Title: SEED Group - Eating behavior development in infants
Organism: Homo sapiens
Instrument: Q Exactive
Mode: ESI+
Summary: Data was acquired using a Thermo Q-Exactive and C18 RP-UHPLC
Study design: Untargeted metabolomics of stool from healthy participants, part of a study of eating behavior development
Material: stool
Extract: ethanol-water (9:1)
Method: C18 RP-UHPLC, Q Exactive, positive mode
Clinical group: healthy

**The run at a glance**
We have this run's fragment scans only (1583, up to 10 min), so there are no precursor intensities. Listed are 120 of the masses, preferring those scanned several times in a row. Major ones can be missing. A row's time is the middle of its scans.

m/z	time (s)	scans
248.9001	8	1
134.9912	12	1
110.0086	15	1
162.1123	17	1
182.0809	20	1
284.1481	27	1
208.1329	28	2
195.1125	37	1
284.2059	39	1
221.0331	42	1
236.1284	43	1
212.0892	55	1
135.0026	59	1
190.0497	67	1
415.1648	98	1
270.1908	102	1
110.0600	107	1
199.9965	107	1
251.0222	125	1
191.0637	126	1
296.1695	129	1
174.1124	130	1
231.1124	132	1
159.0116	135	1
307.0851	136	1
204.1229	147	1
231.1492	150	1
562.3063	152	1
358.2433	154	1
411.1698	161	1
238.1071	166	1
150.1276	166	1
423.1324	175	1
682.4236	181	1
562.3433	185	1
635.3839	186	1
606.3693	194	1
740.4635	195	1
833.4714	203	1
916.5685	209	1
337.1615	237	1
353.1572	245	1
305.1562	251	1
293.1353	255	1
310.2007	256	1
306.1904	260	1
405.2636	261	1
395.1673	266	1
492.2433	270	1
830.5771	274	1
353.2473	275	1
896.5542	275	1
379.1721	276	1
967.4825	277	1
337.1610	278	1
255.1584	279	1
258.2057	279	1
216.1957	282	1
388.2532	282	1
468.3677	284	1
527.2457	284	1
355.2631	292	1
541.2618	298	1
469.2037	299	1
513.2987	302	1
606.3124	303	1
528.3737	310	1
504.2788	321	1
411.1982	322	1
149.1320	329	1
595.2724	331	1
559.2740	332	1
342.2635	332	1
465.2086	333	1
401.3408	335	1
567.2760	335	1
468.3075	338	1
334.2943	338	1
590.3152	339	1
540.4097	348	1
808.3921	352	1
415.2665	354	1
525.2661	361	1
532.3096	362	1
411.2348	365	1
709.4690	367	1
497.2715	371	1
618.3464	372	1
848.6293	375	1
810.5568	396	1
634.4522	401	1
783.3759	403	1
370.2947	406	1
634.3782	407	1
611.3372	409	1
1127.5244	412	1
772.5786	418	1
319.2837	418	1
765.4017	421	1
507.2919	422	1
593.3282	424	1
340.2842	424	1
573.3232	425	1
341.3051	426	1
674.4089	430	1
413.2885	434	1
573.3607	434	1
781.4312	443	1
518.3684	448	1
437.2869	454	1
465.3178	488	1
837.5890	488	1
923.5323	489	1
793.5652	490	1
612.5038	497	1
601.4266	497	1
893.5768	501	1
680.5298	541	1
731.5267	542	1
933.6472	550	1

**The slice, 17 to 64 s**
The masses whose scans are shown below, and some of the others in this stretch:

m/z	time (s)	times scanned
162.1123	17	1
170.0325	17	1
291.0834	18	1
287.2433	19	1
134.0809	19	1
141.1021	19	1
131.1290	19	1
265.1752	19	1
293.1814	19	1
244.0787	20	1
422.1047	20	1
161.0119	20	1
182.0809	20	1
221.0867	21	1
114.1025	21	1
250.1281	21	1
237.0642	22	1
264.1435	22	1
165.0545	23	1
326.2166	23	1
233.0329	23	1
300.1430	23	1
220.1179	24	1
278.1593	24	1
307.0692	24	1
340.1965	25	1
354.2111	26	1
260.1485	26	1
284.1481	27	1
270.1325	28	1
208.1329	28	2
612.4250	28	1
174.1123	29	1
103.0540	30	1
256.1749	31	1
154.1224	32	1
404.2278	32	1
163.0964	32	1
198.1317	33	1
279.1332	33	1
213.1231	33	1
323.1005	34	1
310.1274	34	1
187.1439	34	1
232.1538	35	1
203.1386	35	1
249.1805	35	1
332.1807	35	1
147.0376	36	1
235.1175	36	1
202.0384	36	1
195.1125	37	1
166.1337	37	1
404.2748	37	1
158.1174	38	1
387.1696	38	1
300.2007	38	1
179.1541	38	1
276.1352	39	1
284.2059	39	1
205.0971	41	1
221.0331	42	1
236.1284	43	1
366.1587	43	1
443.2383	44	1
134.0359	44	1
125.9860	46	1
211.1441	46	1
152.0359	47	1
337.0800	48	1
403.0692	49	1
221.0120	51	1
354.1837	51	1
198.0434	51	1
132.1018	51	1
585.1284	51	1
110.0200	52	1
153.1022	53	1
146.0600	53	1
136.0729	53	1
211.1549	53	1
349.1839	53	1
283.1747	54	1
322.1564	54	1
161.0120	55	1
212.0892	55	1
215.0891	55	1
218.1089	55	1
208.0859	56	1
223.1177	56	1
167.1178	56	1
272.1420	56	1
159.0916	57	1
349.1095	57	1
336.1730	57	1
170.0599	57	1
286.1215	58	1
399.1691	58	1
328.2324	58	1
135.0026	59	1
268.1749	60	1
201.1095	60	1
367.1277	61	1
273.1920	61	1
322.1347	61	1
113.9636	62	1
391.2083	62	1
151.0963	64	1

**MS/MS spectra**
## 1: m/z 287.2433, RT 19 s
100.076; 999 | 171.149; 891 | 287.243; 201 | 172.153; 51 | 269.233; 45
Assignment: Likely N1,N12-Diacetylspermine, CC(=O)NCCCNCCCCNCCCNC(C)=O (C14H30N4O2, [M+H]+). Confidence 0.73. Class: Carboximidic acids and derivatives.
Candidates for C14H30N4O2 [M+H]+, with the chance of each:
  N1,N12-Diacetylspermine, CC(=O)NCCCNCCCCNCCCNC(C)=O: 0.73
  something else: 0.27
Annotated peaks:
  100.076 = C5H10NO+ (*CCCNC(C)=O)
  171.149 = C9H19N2O+ (*CCCCNCCCNC(C)=O)
  269.233 = C14H29N4O+ (H2O lost)
  287.243 = precursor

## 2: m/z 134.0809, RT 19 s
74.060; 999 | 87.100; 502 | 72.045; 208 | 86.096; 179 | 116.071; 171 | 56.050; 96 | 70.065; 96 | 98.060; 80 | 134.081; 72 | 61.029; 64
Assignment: C5H12NO3+; most likely C5H11NO3 as [M+H]+. No structure assigned. Confidence 0.83.
Annotated peaks:
  56.050 = C3H6N+ (C2H6O3 lost)
  61.029 = C2H5O2+ (C3H7NO lost)
  70.065 = C4H8N+ (CH2O2 + H2O lost)
  72.045 = C3H6NO+ (C2H6O2 lost)
  74.060 = C3H8NO+ (C2H4O2 lost)
  98.060 = C5H8NO+ (2 H2O lost)
  116.071 = C5H10NO2+ (H2O lost)
  134.081 = precursor

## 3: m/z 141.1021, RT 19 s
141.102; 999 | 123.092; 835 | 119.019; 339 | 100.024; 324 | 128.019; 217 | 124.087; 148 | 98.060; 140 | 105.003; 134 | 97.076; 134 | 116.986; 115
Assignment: C7H13N2O+; most likely C7H12N2O as [M+H]+. No structure assigned.

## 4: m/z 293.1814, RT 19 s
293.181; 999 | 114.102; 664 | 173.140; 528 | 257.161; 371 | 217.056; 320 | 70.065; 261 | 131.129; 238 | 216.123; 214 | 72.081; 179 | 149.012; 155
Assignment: C11H25N4O5+; most likely C11H24N4O5 as [M+H]+. No structure assigned. Confidence 0.92. Class: Organooxygen compounds.
Candidates for C11H24N4O5 [M+H]+, with the chance of each:
  NC(N)=NCCCCNCC(=O)C(O)C(O)C(O)CO (in silico): 0.10
  NC(N)=NCCCCNC(C=O)C(O)C(O)C(O)CO (in silico): 0.05
  NC(N)=NCCCCNCC1(O)OCC(O)C(O)C1O (in silico): 0.03
  something else: 0.82
Annotated peaks:
  70.065 = C4H8N+
  72.081 = C4H10N+
  114.102 = C5H12N3+ (C6H13NO5 lost)
  131.129 = C5H15N4+ (C6H10O5 lost)
  173.140 = C7H17N4O+ (C4H8O4 lost)
  216.123 = C10H18NO4+ (CH7N3O lost)
  257.161 = C11H21N4O3+ (2 H2O lost)
  293.181 = precursor

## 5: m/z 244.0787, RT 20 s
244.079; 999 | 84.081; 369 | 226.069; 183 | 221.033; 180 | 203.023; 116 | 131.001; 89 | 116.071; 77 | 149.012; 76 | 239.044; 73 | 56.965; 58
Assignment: Best ion formula, uncertain: C8H15NNaO6+. A better scan would help confirm this.

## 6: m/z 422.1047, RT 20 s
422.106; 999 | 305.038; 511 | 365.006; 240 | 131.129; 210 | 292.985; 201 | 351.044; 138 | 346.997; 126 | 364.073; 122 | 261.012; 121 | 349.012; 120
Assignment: By mass alone: 131.129 C5H15N4+. Formula: undetermined. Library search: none.

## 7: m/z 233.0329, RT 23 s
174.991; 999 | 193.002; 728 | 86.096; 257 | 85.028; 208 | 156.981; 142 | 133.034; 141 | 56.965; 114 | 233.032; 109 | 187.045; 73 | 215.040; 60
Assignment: Reads as metal adduct ion. Confidence 0.55.

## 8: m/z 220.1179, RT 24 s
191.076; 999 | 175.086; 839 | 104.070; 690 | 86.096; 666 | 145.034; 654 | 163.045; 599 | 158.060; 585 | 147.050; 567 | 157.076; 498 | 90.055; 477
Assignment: C9H18NO5+; most likely C9H17NO5 as [M+H]+. No structure assigned. Some main peaks are unassigned, so the spectrum may be mixed.

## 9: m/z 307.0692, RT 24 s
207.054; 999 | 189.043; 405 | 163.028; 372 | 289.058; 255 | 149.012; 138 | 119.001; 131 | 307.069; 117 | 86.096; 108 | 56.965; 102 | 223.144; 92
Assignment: Reads as metal adduct ion. Confidence 0.64.

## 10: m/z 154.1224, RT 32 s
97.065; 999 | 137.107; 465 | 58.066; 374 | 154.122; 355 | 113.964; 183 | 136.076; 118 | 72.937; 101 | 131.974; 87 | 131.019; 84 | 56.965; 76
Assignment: The ion is C9H16NO+. Confidence 0.96.
Annotated peaks:
  58.066 = C3H8N+ (C6H8O lost)
  97.065 = C6H9O+ (C3H7N lost)
  154.122 = precursor

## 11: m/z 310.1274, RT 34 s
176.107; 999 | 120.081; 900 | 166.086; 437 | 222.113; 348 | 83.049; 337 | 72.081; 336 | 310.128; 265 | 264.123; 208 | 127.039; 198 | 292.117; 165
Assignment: C15H20NO6+; most likely C15H19NO6 as [M+H]+. No structure assigned. Confidence 0.81. Class: Carboxylic acids and derivatives.
Annotated peaks:
  72.081 = C4H10N+
  83.049 = C5H7O+
  120.081 = C8H10N+ (C7H10O6 lost)
  127.039 = C6H7O3+ (C9H13NO3 lost)
  166.086 = C9H12NO2+ (C6H8O4 lost)
  176.107 = C11H14NO+ (C4H6O5 lost)
  222.113 = C12H16NO3+ (C3H4O3 lost)
  264.123 = C14H18NO4+ (CH2O2 lost)
  292.117 = C15H18NO5+ (H2O lost)
  310.128 = precursor

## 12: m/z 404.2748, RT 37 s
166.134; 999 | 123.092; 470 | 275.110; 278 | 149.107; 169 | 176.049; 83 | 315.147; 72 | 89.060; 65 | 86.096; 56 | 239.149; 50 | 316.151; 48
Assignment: By mass alone: 166.134 C9H16N3+, 149.107 C9H13N2+, 123.092 C7H11N2+, 89.060 C4H9O2+, 86.096 C5H12N+. Tentative formulas, best first: C19H38N3O6+, score 0.22. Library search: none.

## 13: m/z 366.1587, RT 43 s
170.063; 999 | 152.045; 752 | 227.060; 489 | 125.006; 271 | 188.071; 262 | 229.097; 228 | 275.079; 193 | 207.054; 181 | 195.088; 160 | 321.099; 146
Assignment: By mass alone: 152.045 C6H6N3O2+. Formula: undetermined. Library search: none.

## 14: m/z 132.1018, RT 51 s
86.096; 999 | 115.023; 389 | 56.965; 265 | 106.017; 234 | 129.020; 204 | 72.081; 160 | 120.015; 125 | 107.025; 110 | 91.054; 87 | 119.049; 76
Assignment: C6H14NO2+; most likely C6H13NO2 as [M+H]+. No structure assigned. Some main peaks are unassigned, so the spectrum may be mixed.

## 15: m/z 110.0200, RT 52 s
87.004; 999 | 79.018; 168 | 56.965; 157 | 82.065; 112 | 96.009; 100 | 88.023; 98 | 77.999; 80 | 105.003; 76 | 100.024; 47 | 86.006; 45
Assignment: Reads as inorganic or metal-containing ion. Confidence 0.91.

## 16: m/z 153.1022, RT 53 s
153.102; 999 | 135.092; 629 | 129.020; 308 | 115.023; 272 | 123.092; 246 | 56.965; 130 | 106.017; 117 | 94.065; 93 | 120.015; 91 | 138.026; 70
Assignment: C8H13N2O+; most likely C8H12N2O as [M+H]+. No structure assigned.

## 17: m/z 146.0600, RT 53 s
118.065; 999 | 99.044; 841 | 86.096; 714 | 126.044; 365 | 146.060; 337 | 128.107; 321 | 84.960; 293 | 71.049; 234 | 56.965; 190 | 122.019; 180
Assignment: The ion is C9H8NO+. Some main peaks are unassigned, so the spectrum may be mixed.

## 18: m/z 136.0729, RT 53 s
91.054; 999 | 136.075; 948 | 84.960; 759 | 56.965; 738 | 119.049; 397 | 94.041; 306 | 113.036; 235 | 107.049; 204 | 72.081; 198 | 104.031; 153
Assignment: By mass alone: 72.081 C4H10N+. Formula: undetermined. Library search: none.

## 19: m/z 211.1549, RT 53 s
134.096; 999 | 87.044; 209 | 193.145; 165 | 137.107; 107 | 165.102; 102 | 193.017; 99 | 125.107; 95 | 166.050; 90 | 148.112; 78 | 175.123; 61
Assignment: Best ion formula, uncertain: C10H19N4O+. Confidence 0.57.
Annotated peaks:
  125.107 = C7H13N2+ (C3H6N2O lost)
  134.096 = C9H12N+ (CH7N3O lost)
  137.107 = C8H13N2+ (C2H6N2O lost)
  165.102 = C9H13N2O+ (CH6N2 lost)
  193.145 = C10H17N4+ (H2O lost)

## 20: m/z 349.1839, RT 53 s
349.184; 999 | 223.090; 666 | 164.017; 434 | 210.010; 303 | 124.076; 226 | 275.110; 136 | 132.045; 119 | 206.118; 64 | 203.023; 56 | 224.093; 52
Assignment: Best ion formula, uncertain: C14H30NaO8+. Another ion of the same compound would help confirm this.

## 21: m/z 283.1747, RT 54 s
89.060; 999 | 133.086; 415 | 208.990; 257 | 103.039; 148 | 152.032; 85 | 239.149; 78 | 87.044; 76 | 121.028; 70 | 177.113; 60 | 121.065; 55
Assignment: Likely Hexaethylene glycol, OCCOCCOCCOCCOCCOCCO (C12H26O7, [M+H]+). Confidence 0.79.
Candidates for C12H26O7 [M+H]+, with the chance of each:
  Hexaethylene glycol, OCCOCCOCCOCCOCCOCCO: 0.79
  something else: 0.21
Annotated peaks:
  87.044 = C4H7O2+
  89.060 = C4H9O2+ (*CCOCCO)
  103.039 = C4H7O3+
  121.028 = C7H5O2+
  121.065 = C8H9O+
  177.113 = C8H17O4+ (*CCOCCOCCOCCO)
  239.149 = C10H23O6+ (C2H4O lost)

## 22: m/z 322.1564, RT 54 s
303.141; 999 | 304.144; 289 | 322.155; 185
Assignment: Best ion formula, uncertain: C16H24N3O2S+. A better scan would help confirm this. Confidence 0.66.
Candidates for C16H23N3O2S [M+H]+, with the chance of each:
  CCCCOCC(O)CCc1n[nH]c(=S)n1-c1ccccc1: 0.24
  something else: 0.76
Annotated peaks:
  303.141 = C16H21N3OS+•
  322.155 = precursor

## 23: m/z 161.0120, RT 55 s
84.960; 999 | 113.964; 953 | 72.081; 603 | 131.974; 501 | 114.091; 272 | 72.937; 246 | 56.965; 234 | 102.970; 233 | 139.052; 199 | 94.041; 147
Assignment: Probably not a sample metabolite as such: calcium adduct ion, CaC4H9O4+. A better scan would help confirm this. Confidence 0.71.

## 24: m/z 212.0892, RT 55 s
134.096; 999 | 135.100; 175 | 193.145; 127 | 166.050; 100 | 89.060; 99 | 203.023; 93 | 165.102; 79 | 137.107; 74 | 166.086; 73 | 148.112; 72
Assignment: Best ion formula, uncertain: C8H15NNaO4+. Another ion of the same compound would help confirm this. Some main peaks are unassigned, so the spectrum may be mixed.

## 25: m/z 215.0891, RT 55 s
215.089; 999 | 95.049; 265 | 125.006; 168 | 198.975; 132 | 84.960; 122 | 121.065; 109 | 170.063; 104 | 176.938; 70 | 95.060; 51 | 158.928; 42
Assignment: Reads as inorganic or metal-containing ion. A better scan would help confirm this. Confidence 0.78.

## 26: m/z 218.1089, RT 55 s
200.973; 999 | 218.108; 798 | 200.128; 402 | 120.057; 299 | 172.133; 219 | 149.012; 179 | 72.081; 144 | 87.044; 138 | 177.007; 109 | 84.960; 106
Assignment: By mass alone: 172.133 C9H18NO2+. Formula: undetermined. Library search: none.

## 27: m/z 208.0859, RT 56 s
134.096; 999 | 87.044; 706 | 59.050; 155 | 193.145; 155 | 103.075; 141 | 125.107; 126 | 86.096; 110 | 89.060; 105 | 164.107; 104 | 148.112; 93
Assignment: By mass alone: 134.096 C9H12N+, 125.107 C7H13N2+, 103.075 C5H11O2+, 89.060 C4H9O2+, 87.044 C4H7O2+, 86.096 C5H12N+, 59.050 C3H7O+. Formula: undetermined. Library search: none.

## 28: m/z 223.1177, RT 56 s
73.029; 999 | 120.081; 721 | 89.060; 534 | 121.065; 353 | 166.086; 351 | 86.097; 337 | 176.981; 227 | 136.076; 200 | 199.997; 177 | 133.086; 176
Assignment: By mass alone: 136.076 C8H10NO+, 120.081 C8H10N+, 89.060 C4H9O2+, 86.097 C5H12N+, 73.029 C3H5O2+. Often a marker: 136.076 (tyrosine immonium), 120.081 (phenylalanine immonium), 89.060 (polyethylene glycol unit); isomers are possible. Formula: undetermined. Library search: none.

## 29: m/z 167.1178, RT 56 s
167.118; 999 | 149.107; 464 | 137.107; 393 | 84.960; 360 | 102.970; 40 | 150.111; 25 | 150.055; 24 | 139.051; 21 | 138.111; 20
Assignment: The ion is C9H15N2O+. Confidence 0.99.
Annotated peaks:
  137.107 = C8H13N2+ (CH2O lost)
  149.107 = C9H13N2+ (H2O lost)
  167.118 = precursor

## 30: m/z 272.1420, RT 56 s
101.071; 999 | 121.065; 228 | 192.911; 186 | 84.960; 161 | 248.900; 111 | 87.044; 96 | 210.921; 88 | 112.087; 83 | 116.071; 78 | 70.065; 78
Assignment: By mass alone: 121.065 C8H9O+, 116.071 C5H10NO2+, 112.087 C5H10N3+, 101.071 C4H9N2O+, 87.044 C4H7O2+, 70.065 C4H8N+. Formula: undetermined. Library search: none.

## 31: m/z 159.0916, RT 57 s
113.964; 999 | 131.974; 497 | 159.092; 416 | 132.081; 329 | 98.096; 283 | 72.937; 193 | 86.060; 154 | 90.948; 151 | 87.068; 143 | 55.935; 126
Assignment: The ion is C10H11N2+. A better scan would help confirm this. Some main peaks are unassigned, so the spectrum may be mixed.

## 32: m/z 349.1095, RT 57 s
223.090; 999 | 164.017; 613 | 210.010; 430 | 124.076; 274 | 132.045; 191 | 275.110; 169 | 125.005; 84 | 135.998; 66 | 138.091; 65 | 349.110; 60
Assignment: Losses from the precursor: C2H2O3 to 275.110. By mass alone: 138.091 C8H12NO+, 124.076 C7H10NO+. Formula: undetermined. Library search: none.

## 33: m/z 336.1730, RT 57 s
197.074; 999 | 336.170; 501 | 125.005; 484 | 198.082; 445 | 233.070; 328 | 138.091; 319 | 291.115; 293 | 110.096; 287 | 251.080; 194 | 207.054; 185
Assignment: Losses from the precursor: C2H7N to 291.115. By mass alone: 138.091 C8H12NO+, 110.096 C7H12N+. Formula: undetermined. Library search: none.

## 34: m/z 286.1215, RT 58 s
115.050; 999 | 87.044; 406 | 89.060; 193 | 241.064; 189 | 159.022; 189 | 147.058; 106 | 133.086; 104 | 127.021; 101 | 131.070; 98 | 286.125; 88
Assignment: Losses from the precursor: C2H7N to 241.064. Tentative formulas, best first: C12H20N3O3S+, score 0.62. If right, neutral C12H19N3O3S, [M+H]+. If C12H20N3O3S+: fragments: 241.064 C10H13N2O3S+, 159.022 C5H7N2O2S+, 147.058 C5H11N2OS+, 131.070 C6H11O3+, 127.021 C6H7OS+, 115.050 C4H7N2O2+, 87.044 C4H7O2+. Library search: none.

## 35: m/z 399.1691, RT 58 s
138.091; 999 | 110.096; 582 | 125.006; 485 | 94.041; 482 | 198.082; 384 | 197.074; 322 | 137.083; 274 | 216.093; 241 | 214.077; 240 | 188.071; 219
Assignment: By mass alone: 138.091 C8H12NO+, 110.096 C7H12N+. Tentative formulas, best first: C17H27N4O5S+, score 0.13. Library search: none.

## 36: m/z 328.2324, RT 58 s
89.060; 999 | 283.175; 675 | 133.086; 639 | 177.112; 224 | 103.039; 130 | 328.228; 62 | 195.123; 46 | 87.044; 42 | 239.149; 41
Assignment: C14H34NO7+; most likely C14H30O7 as [M+NH4]+. No structure assigned. Confidence 0.89. Class: Organooxygen compounds.
Candidates for C14H30O7 [M+NH4]+, with the chance of each:
  CCOCCOCCOCCOCCOCCOCCO: 0.55
  something else: 0.45
Annotated peaks:
  87.044 = C4H7O2+
  89.060 = C4H9O2+
  103.039 = C4H7O3+
  177.112 = C8H17O4+
  195.123 = C8H19O5+ (C6H15NO2 lost)
  239.149 = C10H23O6+ (C4H11NO lost)
  283.175 = C12H27O7+ (C2H7N lost)

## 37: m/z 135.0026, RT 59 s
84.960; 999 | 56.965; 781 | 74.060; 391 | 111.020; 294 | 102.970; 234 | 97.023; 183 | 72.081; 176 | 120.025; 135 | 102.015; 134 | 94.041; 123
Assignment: Formula: undetermined. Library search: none.

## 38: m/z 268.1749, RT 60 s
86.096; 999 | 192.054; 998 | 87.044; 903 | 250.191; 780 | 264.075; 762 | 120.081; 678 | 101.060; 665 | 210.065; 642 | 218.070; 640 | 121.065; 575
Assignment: Best ion formula, uncertain: C11H26NO6+. This spectrum alone may not be enough to confirm it.

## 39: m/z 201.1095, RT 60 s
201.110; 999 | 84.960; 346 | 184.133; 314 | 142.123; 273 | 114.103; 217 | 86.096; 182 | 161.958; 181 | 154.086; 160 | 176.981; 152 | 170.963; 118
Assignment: By mass alone: 154.086 C8H12NO2+. Formula: undetermined. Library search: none.

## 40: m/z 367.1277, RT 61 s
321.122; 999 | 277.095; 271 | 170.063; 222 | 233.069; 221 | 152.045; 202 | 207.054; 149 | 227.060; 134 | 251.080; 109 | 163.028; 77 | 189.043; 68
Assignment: Losses from the precursor: CH2O2 to 321.122. Tentative formulas, best first: C12H23N4O7S+, score 0.50. If right, neutral C12H22N4O7S, [M+H]+. If C12H23N4O7S+: peaks explained: 321.122 C11H21N4O5S+, 277.095 C9H17N4O4S+, 251.080 C7H15N4O4S+, 233.069 C7H13N4O3S+, 207.054 C5H11N4O3S+, 189.043 C5H9N4O2S+, 170.063 C8H12NOS+, 152.045 C6H6N3O2+. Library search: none.

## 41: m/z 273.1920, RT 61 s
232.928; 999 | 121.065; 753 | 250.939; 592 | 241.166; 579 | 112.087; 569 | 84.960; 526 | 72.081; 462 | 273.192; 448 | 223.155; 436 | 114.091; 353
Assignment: Losses from the precursor: CH4O to 241.166. By mass alone: 121.065 C8H9O+, 114.091 C6H12NO+, 112.087 C5H10N3+, 72.081 C4H10N+. Formula: undetermined. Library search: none.

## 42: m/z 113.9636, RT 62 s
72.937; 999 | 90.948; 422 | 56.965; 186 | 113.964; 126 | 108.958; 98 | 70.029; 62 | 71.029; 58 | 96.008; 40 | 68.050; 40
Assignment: Probably not a sample metabolite as such: iron adduct ion, FeC2H4NO+. Confidence 0.97.

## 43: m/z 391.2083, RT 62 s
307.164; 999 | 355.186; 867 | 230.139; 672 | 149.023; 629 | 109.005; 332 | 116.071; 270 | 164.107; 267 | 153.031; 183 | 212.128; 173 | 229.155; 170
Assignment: C17H31N2O8+; most likely C17H30N2O8 as [M+H]+. No structure assigned. Confidence 0.86. Class: Carboxylic acids and derivatives. A better scan would help confirm this.
Candidates for C17H30N2O8 [M+H]+, with the chance of each:
  CC(C)CC(NCC(=O)C(O)C(O)C(O)CO)C(=O)N1CCCC1C(=O)O (in silico): 0.12
  something else: 0.88
Annotated peaks:
  116.071 = C5H10NO2+
  149.023 = C8H5O3+
  164.107 = C10H14NO+
  212.128 = C11H18NO3+ (C6H13NO5 lost)
  229.155 = C11H21N2O3+ (C6H10O5 lost)
  230.139 = C11H20NO4+ (C6H11NO4 lost)
  307.164 = C16H23N2O4+
  355.186 = C17H27N2O6+ (2 H2O lost)

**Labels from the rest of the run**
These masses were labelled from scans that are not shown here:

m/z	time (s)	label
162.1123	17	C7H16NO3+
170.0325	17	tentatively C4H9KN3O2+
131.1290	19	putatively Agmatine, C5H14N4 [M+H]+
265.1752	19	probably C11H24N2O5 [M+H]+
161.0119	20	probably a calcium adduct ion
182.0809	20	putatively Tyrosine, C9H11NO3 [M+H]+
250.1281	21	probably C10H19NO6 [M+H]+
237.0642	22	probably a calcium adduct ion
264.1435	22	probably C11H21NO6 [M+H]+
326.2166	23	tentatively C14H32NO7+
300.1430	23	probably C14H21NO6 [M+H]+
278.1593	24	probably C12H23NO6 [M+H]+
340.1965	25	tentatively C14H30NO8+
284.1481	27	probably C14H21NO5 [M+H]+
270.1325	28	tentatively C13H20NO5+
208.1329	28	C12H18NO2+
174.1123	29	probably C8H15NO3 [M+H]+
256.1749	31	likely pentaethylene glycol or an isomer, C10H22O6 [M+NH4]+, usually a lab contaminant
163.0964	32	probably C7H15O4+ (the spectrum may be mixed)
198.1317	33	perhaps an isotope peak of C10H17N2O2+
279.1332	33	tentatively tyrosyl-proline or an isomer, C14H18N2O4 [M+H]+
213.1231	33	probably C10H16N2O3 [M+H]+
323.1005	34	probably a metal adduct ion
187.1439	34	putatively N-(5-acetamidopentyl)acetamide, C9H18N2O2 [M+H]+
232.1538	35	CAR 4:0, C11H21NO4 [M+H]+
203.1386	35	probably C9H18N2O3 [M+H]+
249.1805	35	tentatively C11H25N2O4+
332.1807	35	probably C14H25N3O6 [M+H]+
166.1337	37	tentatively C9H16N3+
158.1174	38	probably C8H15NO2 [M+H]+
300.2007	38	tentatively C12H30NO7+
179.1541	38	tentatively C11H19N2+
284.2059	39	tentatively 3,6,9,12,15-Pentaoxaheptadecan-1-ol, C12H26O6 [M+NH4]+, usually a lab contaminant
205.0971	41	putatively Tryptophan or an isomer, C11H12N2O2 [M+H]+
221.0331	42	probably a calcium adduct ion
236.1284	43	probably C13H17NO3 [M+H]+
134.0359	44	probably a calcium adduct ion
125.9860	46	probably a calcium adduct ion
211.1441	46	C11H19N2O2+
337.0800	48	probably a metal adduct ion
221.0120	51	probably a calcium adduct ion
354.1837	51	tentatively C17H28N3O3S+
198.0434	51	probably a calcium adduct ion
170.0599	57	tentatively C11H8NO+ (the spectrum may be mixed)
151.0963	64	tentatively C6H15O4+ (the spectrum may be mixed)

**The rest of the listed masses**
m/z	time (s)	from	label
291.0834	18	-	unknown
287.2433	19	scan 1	likely N1,N12-Diacetylspermine, C14H30N4O2 [M+H]+
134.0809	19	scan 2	probably C5H11NO3 [M+H]+
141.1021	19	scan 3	probably C7H12N2O [M+H]+
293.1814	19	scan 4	probably C11H24N4O5 [M+H]+
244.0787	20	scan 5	tentatively C8H15NNaO6+
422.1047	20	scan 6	unknown
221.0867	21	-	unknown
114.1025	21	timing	probably [M+H-NH3]+ of the molecule that gives 131.1290 (putatively Agmatine)
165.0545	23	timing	probably [M+H-NH3]+ of the molecule that gives 182.0809 (putatively Tyrosine)
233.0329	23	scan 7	probably a metal adduct ion
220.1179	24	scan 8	probably C9H17NO5 [M+H]+ (the spectrum may be mixed)
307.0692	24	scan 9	probably a metal adduct ion
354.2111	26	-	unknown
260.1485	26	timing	probably [M+H-H2O]+ of the molecule that gives 278.1593 (C12H23NO6)
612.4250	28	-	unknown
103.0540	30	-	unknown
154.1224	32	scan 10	C9H16NO+
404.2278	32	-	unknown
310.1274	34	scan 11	probably C15H19NO6 [M+H]+
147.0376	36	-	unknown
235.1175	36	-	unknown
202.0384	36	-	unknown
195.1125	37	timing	probably [M+H-H2O]+ of the molecule that gives 213.1231 (C10H16N2O3)
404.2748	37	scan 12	unknown
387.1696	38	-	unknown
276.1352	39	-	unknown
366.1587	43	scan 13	unknown
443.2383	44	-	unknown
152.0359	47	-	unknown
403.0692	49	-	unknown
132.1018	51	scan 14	probably C6H13NO2 [M+H]+ (the spectrum may be mixed)
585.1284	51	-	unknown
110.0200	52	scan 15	probably an inorganic or metal-containing ion
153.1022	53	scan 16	probably C8H12N2O [M+H]+
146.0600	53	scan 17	probably C9H8NO+ (the spectrum may be mixed)
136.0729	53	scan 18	unknown
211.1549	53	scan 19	tentatively C10H19N4O+
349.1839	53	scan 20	tentatively C14H30NaO8+
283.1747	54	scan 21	likely Hexaethylene glycol, C12H26O7 [M+H]+, usually a lab contaminant
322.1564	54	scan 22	tentatively C16H24N3O2S+
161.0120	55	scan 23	probably a calcium adduct ion
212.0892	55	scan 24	tentatively C8H15NNaO4+ (the spectrum may be mixed)
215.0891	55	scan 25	probably an inorganic or metal-containing ion
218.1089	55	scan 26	unknown
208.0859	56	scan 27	unknown
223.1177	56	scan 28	unknown
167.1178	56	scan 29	C9H15N2O+
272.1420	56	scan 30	unknown
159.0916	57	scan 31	probably C10H11N2+ (the spectrum may be mixed)
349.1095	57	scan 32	unknown
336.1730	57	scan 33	unknown
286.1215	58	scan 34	unknown
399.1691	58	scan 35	unknown
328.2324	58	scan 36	probably C14H30O7 [M+NH4]+
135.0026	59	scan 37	unknown
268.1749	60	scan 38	tentatively C11H26NO6+
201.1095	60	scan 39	unknown
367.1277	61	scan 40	unknown
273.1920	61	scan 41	unknown
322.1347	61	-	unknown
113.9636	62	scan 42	probably an iron adduct ion
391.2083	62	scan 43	probably C17H30N2O8 [M+H]+

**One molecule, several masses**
- At 19 s, 2 masses probably come from one molecule, putatively Agmatine (C5H14N4): 131.1290 [M+H]+ and 114.1025 [M+H-NH3]+.
- At 20 s, 2 masses probably come from one molecule, putatively Tyrosine (C9H11NO3): 182.0809 [M+H]+ and 165.0545 [M+H-NH3]+.
- At 24 s, 2 masses probably come from one molecule, C12H23NO6: 278.1593 [M+H]+ and 260.1485 [M+H-H2O]+.
- At 33 s, 2 masses probably come from one molecule, C10H16N2O3: 213.1231 [M+H]+ and 195.1125 [M+H-H2O]+.